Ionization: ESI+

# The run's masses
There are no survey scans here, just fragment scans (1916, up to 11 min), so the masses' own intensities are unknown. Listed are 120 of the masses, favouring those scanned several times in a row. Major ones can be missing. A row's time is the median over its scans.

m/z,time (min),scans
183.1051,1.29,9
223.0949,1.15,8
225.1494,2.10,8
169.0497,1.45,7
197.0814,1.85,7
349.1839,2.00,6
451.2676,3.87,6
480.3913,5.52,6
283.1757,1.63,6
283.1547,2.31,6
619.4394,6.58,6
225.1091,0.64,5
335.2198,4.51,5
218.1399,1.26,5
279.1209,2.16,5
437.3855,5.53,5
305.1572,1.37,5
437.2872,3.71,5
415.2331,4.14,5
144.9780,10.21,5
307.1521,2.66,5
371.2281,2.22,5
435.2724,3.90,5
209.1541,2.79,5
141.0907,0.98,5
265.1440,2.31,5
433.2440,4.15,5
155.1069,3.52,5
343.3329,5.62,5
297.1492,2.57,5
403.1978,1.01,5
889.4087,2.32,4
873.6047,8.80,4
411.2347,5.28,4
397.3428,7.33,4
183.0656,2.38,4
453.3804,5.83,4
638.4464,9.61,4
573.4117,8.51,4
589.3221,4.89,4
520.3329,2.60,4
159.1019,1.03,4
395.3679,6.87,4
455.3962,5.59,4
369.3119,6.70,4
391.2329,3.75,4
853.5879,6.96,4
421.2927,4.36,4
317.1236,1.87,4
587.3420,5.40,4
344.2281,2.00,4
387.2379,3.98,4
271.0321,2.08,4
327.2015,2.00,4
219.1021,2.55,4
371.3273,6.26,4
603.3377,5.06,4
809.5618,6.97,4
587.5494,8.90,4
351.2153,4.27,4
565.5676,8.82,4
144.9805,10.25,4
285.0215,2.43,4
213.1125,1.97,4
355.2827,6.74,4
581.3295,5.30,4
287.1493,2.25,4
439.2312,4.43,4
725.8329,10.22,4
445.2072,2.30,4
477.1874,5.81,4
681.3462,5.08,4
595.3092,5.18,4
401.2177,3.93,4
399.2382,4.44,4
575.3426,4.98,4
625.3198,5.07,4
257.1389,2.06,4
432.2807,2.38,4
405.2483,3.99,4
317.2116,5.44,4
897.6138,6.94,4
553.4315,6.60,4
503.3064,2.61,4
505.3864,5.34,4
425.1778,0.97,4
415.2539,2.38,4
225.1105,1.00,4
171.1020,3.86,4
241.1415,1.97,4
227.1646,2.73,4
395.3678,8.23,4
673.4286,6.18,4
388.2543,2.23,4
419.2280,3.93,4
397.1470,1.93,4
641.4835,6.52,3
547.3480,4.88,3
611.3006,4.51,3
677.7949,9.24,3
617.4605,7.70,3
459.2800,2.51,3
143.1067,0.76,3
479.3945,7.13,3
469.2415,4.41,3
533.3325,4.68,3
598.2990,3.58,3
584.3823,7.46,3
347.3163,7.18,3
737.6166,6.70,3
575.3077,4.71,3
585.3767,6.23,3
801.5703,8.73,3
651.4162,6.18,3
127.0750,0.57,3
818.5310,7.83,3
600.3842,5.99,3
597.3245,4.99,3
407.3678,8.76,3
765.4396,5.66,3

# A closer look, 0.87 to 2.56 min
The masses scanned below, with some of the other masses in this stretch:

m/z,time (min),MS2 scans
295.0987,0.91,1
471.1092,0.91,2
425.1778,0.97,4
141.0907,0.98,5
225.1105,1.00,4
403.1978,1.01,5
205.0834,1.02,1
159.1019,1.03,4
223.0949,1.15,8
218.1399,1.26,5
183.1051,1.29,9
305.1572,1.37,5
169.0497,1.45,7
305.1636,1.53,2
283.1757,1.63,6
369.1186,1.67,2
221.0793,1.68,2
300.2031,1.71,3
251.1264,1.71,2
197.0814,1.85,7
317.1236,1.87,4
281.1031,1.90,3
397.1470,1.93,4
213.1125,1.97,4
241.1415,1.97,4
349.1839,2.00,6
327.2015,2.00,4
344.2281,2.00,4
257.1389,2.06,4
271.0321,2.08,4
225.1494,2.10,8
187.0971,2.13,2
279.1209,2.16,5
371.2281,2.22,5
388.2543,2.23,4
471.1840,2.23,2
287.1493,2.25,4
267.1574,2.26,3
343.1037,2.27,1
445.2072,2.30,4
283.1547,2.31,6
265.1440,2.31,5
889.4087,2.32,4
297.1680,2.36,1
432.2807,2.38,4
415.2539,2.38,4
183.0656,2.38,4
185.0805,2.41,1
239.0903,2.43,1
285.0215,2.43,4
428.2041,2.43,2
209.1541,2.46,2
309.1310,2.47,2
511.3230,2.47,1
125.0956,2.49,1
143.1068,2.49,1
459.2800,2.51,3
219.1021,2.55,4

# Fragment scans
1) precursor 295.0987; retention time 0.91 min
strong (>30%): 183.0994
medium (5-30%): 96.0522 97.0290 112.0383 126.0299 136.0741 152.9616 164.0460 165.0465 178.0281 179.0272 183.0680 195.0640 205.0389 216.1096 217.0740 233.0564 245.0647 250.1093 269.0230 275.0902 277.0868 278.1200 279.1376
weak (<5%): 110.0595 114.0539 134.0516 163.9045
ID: Mass differences fit H2O to 277.0868. Low-mass fragments fit 97.0290 C5H5O2+.

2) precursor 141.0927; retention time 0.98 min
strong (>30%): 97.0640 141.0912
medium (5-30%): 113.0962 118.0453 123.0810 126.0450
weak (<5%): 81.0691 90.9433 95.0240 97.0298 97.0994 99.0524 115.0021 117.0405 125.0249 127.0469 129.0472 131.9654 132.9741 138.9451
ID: Mass differences fit H2O to 123.0810. Low-mass fragments fit 113.0962 C7H13O+.

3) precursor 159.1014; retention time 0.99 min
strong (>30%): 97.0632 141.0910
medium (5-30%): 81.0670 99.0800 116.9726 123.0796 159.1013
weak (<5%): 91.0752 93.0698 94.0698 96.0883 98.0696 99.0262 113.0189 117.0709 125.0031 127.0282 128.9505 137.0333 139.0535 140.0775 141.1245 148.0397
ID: Ion C8H15O3+, likely [M+H]+ of C8H14O3; structure open. A better scan would help confirm this.

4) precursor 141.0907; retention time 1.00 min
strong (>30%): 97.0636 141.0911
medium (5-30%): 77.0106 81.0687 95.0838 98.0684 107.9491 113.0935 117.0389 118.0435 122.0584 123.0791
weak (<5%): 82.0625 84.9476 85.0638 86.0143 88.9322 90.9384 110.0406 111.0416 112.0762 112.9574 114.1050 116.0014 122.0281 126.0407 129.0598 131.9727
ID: Comes out with scan 3, and the two masses fit one molecule, C8H14O3, as [M+H]+ there and [M+H-H2O]+ here. So this ion is probably C8H13O2+.

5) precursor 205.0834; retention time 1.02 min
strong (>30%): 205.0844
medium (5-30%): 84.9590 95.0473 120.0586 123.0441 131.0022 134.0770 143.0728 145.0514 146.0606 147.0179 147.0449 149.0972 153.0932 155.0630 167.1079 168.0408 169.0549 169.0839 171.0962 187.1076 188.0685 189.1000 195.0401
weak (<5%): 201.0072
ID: Ion formula probably C10H14NaO3+. A better scan would help confirm this.

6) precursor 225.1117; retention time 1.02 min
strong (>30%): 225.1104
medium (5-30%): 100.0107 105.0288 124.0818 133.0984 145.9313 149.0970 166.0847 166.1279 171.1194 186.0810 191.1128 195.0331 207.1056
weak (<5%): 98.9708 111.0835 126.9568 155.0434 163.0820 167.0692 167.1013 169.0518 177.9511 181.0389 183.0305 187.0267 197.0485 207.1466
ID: Ion formula probably C12H17O4+. A better scan would help confirm this.

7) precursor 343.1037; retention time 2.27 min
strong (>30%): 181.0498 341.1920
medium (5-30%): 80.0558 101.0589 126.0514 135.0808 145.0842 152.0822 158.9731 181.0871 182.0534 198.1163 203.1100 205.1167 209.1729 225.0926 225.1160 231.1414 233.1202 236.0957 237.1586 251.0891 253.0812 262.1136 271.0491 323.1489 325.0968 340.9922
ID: Composition C15H19O9+; not identified further. A better scan would help confirm this.

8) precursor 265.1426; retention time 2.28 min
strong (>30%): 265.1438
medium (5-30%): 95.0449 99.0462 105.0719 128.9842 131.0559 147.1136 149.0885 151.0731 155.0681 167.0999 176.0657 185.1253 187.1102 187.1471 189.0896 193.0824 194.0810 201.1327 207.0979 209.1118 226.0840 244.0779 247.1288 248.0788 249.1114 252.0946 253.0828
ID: Composition C15H21O4+; not identified further. A better scan would help confirm this.

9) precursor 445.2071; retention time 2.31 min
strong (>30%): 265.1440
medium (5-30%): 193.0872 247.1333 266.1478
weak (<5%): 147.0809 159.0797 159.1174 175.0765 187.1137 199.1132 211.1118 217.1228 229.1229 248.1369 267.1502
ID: C21H32O10, [M+H]+, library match (level 2). SMILES CC(C=CC1(O)C2(C)COC1(C)CC(OC1OC(CO)C(O)C(O)C1O)C2)=CC(=O)O A positional isomer or stereoisomer could give the same spectrum. Class: Lipids and lipid-like molecules > Prenol lipids.

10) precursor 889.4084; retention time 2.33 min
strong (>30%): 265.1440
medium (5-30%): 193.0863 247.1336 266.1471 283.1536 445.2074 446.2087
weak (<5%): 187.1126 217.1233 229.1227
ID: Appears at about the same time as scan 9, and together they fit one molecule, C21H32O10, as [M+H]+ there and [2M+H]+ here. The ion is then C42H65O20+.

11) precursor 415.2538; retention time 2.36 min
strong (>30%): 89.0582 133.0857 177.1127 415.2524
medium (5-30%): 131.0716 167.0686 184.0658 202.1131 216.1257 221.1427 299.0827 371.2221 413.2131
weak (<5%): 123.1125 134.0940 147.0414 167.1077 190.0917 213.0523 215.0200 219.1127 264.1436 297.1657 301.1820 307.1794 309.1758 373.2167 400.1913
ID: [M+H]+ of C18H38O10, probably Nonaethylene glycol, OCCOCCOCCOCCOCCOCCOCCOCCOCCO. A better scan would help confirm this.
Chance of each structure for C18H38O10 [M+H]+: Nonaethylene glycol, OCCOCCOCCOCCOCCOCCOCCOCCOCCO 0.77; OCCOCCOCCOCC(COCCO)COCCOCCOCCO 0.04; COCOCOCCCOCOCCCOCOCCCOCCOCCO 0.03; not listed 0.16

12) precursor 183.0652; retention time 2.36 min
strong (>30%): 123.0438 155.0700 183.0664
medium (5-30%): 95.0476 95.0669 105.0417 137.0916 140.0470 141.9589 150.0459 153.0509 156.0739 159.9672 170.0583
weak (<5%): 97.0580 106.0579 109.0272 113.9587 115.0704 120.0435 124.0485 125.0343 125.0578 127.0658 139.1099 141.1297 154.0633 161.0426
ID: Mass differences fit CO to 155.0700, C2H4O2 to 123.0438. Low-mass fragments fit 155.0700 C8H11O3+, 123.0438 C7H7O2+.

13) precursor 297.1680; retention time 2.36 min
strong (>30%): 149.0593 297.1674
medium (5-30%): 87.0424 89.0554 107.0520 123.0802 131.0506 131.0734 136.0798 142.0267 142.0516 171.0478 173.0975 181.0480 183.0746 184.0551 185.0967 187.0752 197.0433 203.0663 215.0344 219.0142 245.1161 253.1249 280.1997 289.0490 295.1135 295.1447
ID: Low-mass fragments fit 123.0802 C8H11O+.

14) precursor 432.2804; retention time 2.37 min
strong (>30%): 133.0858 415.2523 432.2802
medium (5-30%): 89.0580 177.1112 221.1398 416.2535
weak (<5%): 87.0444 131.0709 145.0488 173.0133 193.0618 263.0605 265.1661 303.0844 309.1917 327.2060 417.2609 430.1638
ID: Appears at about the same time as scan 11, and the two masses fit one molecule, C18H38O10, as [M+H]+ there and [M+NH4]+ here. [M+NH4]+ of C18H38O10, probably Nonaethylene glycol, OCCOCCOCCOCCOCCOCCOCCOCCOCCO. Class: Organooxygen compounds.
Chance of each structure for C18H38O10 [M+NH4]+: Nonaethylene glycol, OCCOCCOCCOCCOCCOCCOCCOCCOCCO 0.85; not listed 0.15

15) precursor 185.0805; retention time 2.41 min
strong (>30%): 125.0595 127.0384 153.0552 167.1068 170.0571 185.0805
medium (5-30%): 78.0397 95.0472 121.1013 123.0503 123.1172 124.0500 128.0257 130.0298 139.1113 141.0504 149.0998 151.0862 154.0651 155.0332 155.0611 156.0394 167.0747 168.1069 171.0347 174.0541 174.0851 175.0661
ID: Assigned ions: 155.0332 C7H7O4+, 153.0552 C8H9O3+, 127.0384 C6H7O3+, 125.0595 C7H9O2+. Ion C9H13O4+, likely [M+H]+ of C9H12O4; structure open.

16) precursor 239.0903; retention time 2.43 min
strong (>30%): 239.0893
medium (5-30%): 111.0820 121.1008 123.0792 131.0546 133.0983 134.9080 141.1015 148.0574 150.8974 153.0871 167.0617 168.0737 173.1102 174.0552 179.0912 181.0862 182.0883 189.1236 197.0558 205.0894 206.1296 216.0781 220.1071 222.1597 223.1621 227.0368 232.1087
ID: Ion formula probably C10H16NaO5+. A better scan would help confirm this.

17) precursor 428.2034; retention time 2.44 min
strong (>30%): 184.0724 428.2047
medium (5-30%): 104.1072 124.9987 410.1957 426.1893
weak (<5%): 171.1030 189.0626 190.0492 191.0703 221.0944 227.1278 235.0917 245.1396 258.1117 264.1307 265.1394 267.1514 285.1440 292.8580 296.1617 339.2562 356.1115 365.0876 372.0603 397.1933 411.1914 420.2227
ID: Tentatively the lipid LPC 9:1;O2 (C17H34NO9P, [M+H]+).

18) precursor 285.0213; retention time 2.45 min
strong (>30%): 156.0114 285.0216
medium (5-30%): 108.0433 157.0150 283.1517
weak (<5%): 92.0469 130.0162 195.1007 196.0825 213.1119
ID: [M+H]+ of C10H9ClN4O2S, probably Sulfachloropyridazine, Nc1ccc(S(=O)(=O)Nc2ccc(Cl)nn2)cc1. Class: Benzene and substituted derivatives.
Chance of each structure for C10H9ClN4O2S [M+H]+: Sulfachloropyridazine, Nc1ccc(S(=O)(=O)Nc2ccc(Cl)nn2)cc1 0.90; Sulfaclozine, Nc1ccc(S(=O)(=O)Nc2cncc(Cl)n2)cc1 0.04; not listed 0.06

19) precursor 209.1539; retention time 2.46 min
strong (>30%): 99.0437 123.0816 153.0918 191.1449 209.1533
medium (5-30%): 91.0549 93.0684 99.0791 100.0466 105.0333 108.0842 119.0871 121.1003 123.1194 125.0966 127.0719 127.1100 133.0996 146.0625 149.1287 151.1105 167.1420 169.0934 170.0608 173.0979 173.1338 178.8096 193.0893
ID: Ion formula probably C13H21O2+.

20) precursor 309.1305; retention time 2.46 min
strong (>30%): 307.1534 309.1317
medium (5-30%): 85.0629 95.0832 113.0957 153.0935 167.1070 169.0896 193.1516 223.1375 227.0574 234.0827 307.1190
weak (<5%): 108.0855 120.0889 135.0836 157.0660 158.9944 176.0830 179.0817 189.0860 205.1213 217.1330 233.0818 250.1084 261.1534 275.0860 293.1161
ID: Ion formula probably C14H22NaO6+. A better scan would help confirm this.

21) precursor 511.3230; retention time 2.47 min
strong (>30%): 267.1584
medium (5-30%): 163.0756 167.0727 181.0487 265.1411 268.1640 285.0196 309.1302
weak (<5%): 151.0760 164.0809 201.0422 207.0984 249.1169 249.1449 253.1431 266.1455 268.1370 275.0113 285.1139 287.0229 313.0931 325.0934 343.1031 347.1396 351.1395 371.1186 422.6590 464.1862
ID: Ion formula probably C26H48NaO8+. A better scan would help confirm this.

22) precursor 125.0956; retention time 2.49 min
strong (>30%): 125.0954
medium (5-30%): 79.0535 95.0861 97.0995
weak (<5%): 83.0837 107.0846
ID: Ion C8H13O+, likely [M+H]+ of C8H12O; structure open.
Chance of each structure for C8H12O [M+H]+: 2,6-Octadienal, CC=CCCC=CC=O 0.18; 2-methylcyclohex-3-ene-1-carbaldehyde, CC1C=CCCC1C=O 0.05; 5-Ethylcyclopent-1-enecarboxAldehyde, CCC1CCC=C1C=O 0.04; not listed 0.73

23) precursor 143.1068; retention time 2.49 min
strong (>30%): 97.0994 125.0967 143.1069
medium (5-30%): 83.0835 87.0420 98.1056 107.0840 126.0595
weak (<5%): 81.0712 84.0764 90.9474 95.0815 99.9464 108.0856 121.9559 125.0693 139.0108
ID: Composition C8H15O2+; not identified further. A better scan would help confirm this.

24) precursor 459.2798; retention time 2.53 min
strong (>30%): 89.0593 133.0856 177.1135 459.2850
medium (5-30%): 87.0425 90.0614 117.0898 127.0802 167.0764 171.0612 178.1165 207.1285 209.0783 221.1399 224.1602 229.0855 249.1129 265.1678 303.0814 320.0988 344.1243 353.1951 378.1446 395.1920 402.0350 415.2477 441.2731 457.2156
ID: Low-mass fragments fit 133.0856 C6H13O3+, 89.0593 C4H9O2+. Possible markers: 133.0856 (polyethylene glycol unit), 89.0593 (polyethylene glycol unit).

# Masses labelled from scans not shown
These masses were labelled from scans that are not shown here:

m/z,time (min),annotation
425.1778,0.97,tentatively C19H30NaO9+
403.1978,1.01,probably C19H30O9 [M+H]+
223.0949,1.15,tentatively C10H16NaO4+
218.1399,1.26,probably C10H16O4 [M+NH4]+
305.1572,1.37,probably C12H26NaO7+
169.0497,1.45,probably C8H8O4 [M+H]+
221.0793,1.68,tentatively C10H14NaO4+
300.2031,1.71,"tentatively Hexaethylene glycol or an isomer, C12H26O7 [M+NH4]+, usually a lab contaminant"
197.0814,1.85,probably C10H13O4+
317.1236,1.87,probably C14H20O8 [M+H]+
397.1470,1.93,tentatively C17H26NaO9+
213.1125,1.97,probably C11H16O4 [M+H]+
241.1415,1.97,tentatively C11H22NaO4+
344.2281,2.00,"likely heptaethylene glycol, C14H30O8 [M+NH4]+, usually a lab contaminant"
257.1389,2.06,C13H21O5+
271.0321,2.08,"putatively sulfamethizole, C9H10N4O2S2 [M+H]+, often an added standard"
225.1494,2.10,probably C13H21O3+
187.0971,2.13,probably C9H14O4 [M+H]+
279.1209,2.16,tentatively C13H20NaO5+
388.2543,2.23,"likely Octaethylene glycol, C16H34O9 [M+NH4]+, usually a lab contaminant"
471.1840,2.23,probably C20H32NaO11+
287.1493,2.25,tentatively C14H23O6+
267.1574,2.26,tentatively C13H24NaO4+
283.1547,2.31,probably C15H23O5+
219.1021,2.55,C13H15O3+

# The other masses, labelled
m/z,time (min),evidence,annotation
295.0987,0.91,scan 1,unknown
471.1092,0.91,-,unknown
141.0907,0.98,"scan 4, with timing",probably [M+H-H2O]+ of the molecule that gives 159.1019 (C8H14O3)
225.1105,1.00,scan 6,tentatively C12H17O4+
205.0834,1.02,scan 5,tentatively C10H14NaO3+
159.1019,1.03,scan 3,probably C8H14O3 [M+H]+
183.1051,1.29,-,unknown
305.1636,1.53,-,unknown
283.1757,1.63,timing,"probably [M+H]+ of the molecule that gives 300.2031 (tentatively Hexaethylene glycol or an isomer), usually a lab contaminant"
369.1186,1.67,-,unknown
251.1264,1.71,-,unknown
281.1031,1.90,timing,probably [M+H-2H2O]+ of the molecule that gives 317.1236 (C14H20O8)
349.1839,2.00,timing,"probably [M+Na]+ of the molecule that gives 344.2281 (likely heptaethylene glycol), usually a lab contaminant"
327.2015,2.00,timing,"probably [M+H]+ of the molecule that gives 344.2281 (likely heptaethylene glycol), usually a lab contaminant"
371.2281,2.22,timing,"probably [M+H]+ of the molecule that gives 388.2543 (likely Octaethylene glycol), usually a lab contaminant"
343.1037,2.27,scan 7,probably C15H19O9+
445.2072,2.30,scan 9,"putatively CC(C=CC1(O)C2(C)COC1(C)CC(OC1OC(CO)C(O)C(O)C1O)C2)=CC(=O)O or an isomer, C21H32O10 [M+H]+"
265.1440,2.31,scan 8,probably C15H21O4+
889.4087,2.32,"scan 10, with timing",probably [2M+H]+ of the molecule that gives 445.2072 (C21H32O10)
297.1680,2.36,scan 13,unknown
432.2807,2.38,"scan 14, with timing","probably [M+NH4]+ of the molecule that gives 415.2539 (likely Nonaethylene glycol), usually a lab contaminant"
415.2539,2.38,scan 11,"likely Nonaethylene glycol, C18H38O10 [M+H]+, usually a lab contaminant"
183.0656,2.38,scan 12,unknown
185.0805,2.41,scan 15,probably C9H12O4 [M+H]+
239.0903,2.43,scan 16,tentatively C10H16NaO5+
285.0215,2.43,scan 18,"likely Sulfachloropyridazine, C10H9ClN4O2S [M+H]+, often an added standard"
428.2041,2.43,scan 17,"tentatively LPC 9:1;O2, C17H34NO9P [M+H]+"
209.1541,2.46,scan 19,tentatively C13H21O2+
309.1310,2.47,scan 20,tentatively C14H22NaO6+
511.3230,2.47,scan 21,tentatively C26H48NaO8+
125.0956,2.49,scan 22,probably C8H12O [M+H]+
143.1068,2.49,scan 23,probably C8H15O2+
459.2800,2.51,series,"likely a PEG-type polymer or detergent, one of a series with steps of C2H4O"

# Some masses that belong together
- At 1.03 min, 2 masses probably come from one molecule, C8H14O3: 159.1019 [M+H]+ and 141.0907 [M+H-H2O]+.
- At 1.71 min, 2 masses probably come from one molecule, tentatively Hexaethylene glycol or an isomer (C12H26O7), usually a lab contaminant: 300.2031 [M+NH4]+ and 283.1757 [M+H]+.
- At 1.87 min, 2 masses probably come from one molecule, C14H20O8: 317.1236 [M+H]+ and 281.1031 [M+H-2H2O]+.
- At 2.00 min, 3 masses probably come from one molecule, likely heptaethylene glycol (C14H30O8), usually a lab contaminant: 344.2281 [M+NH4]+, 327.2015 [M+H]+ and 349.1839 [M+Na]+.
- At 2.23 min, 2 masses probably come from one molecule, likely Octaethylene glycol (C16H34O9), usually a lab contaminant: 388.2543 [M+NH4]+ and 371.2281 [M+H]+.
- At 2.30 min, 2 masses probably come from one molecule, putatively CC(C=CC1(O)C2(C)COC1(C)CC(OC1OC(CO)C(O)C(O)C1O)C2)=CC(=O)O or an isomer (C21H32O10): 445.2072 [M+H]+ and 889.4087 [2M+H]+.
- At 2.38 min, 2 masses probably come from one molecule, likely Nonaethylene glycol (C18H38O10), usually a lab contaminant: 415.2539 [M+H]+ and 432.2807 [M+NH4]+.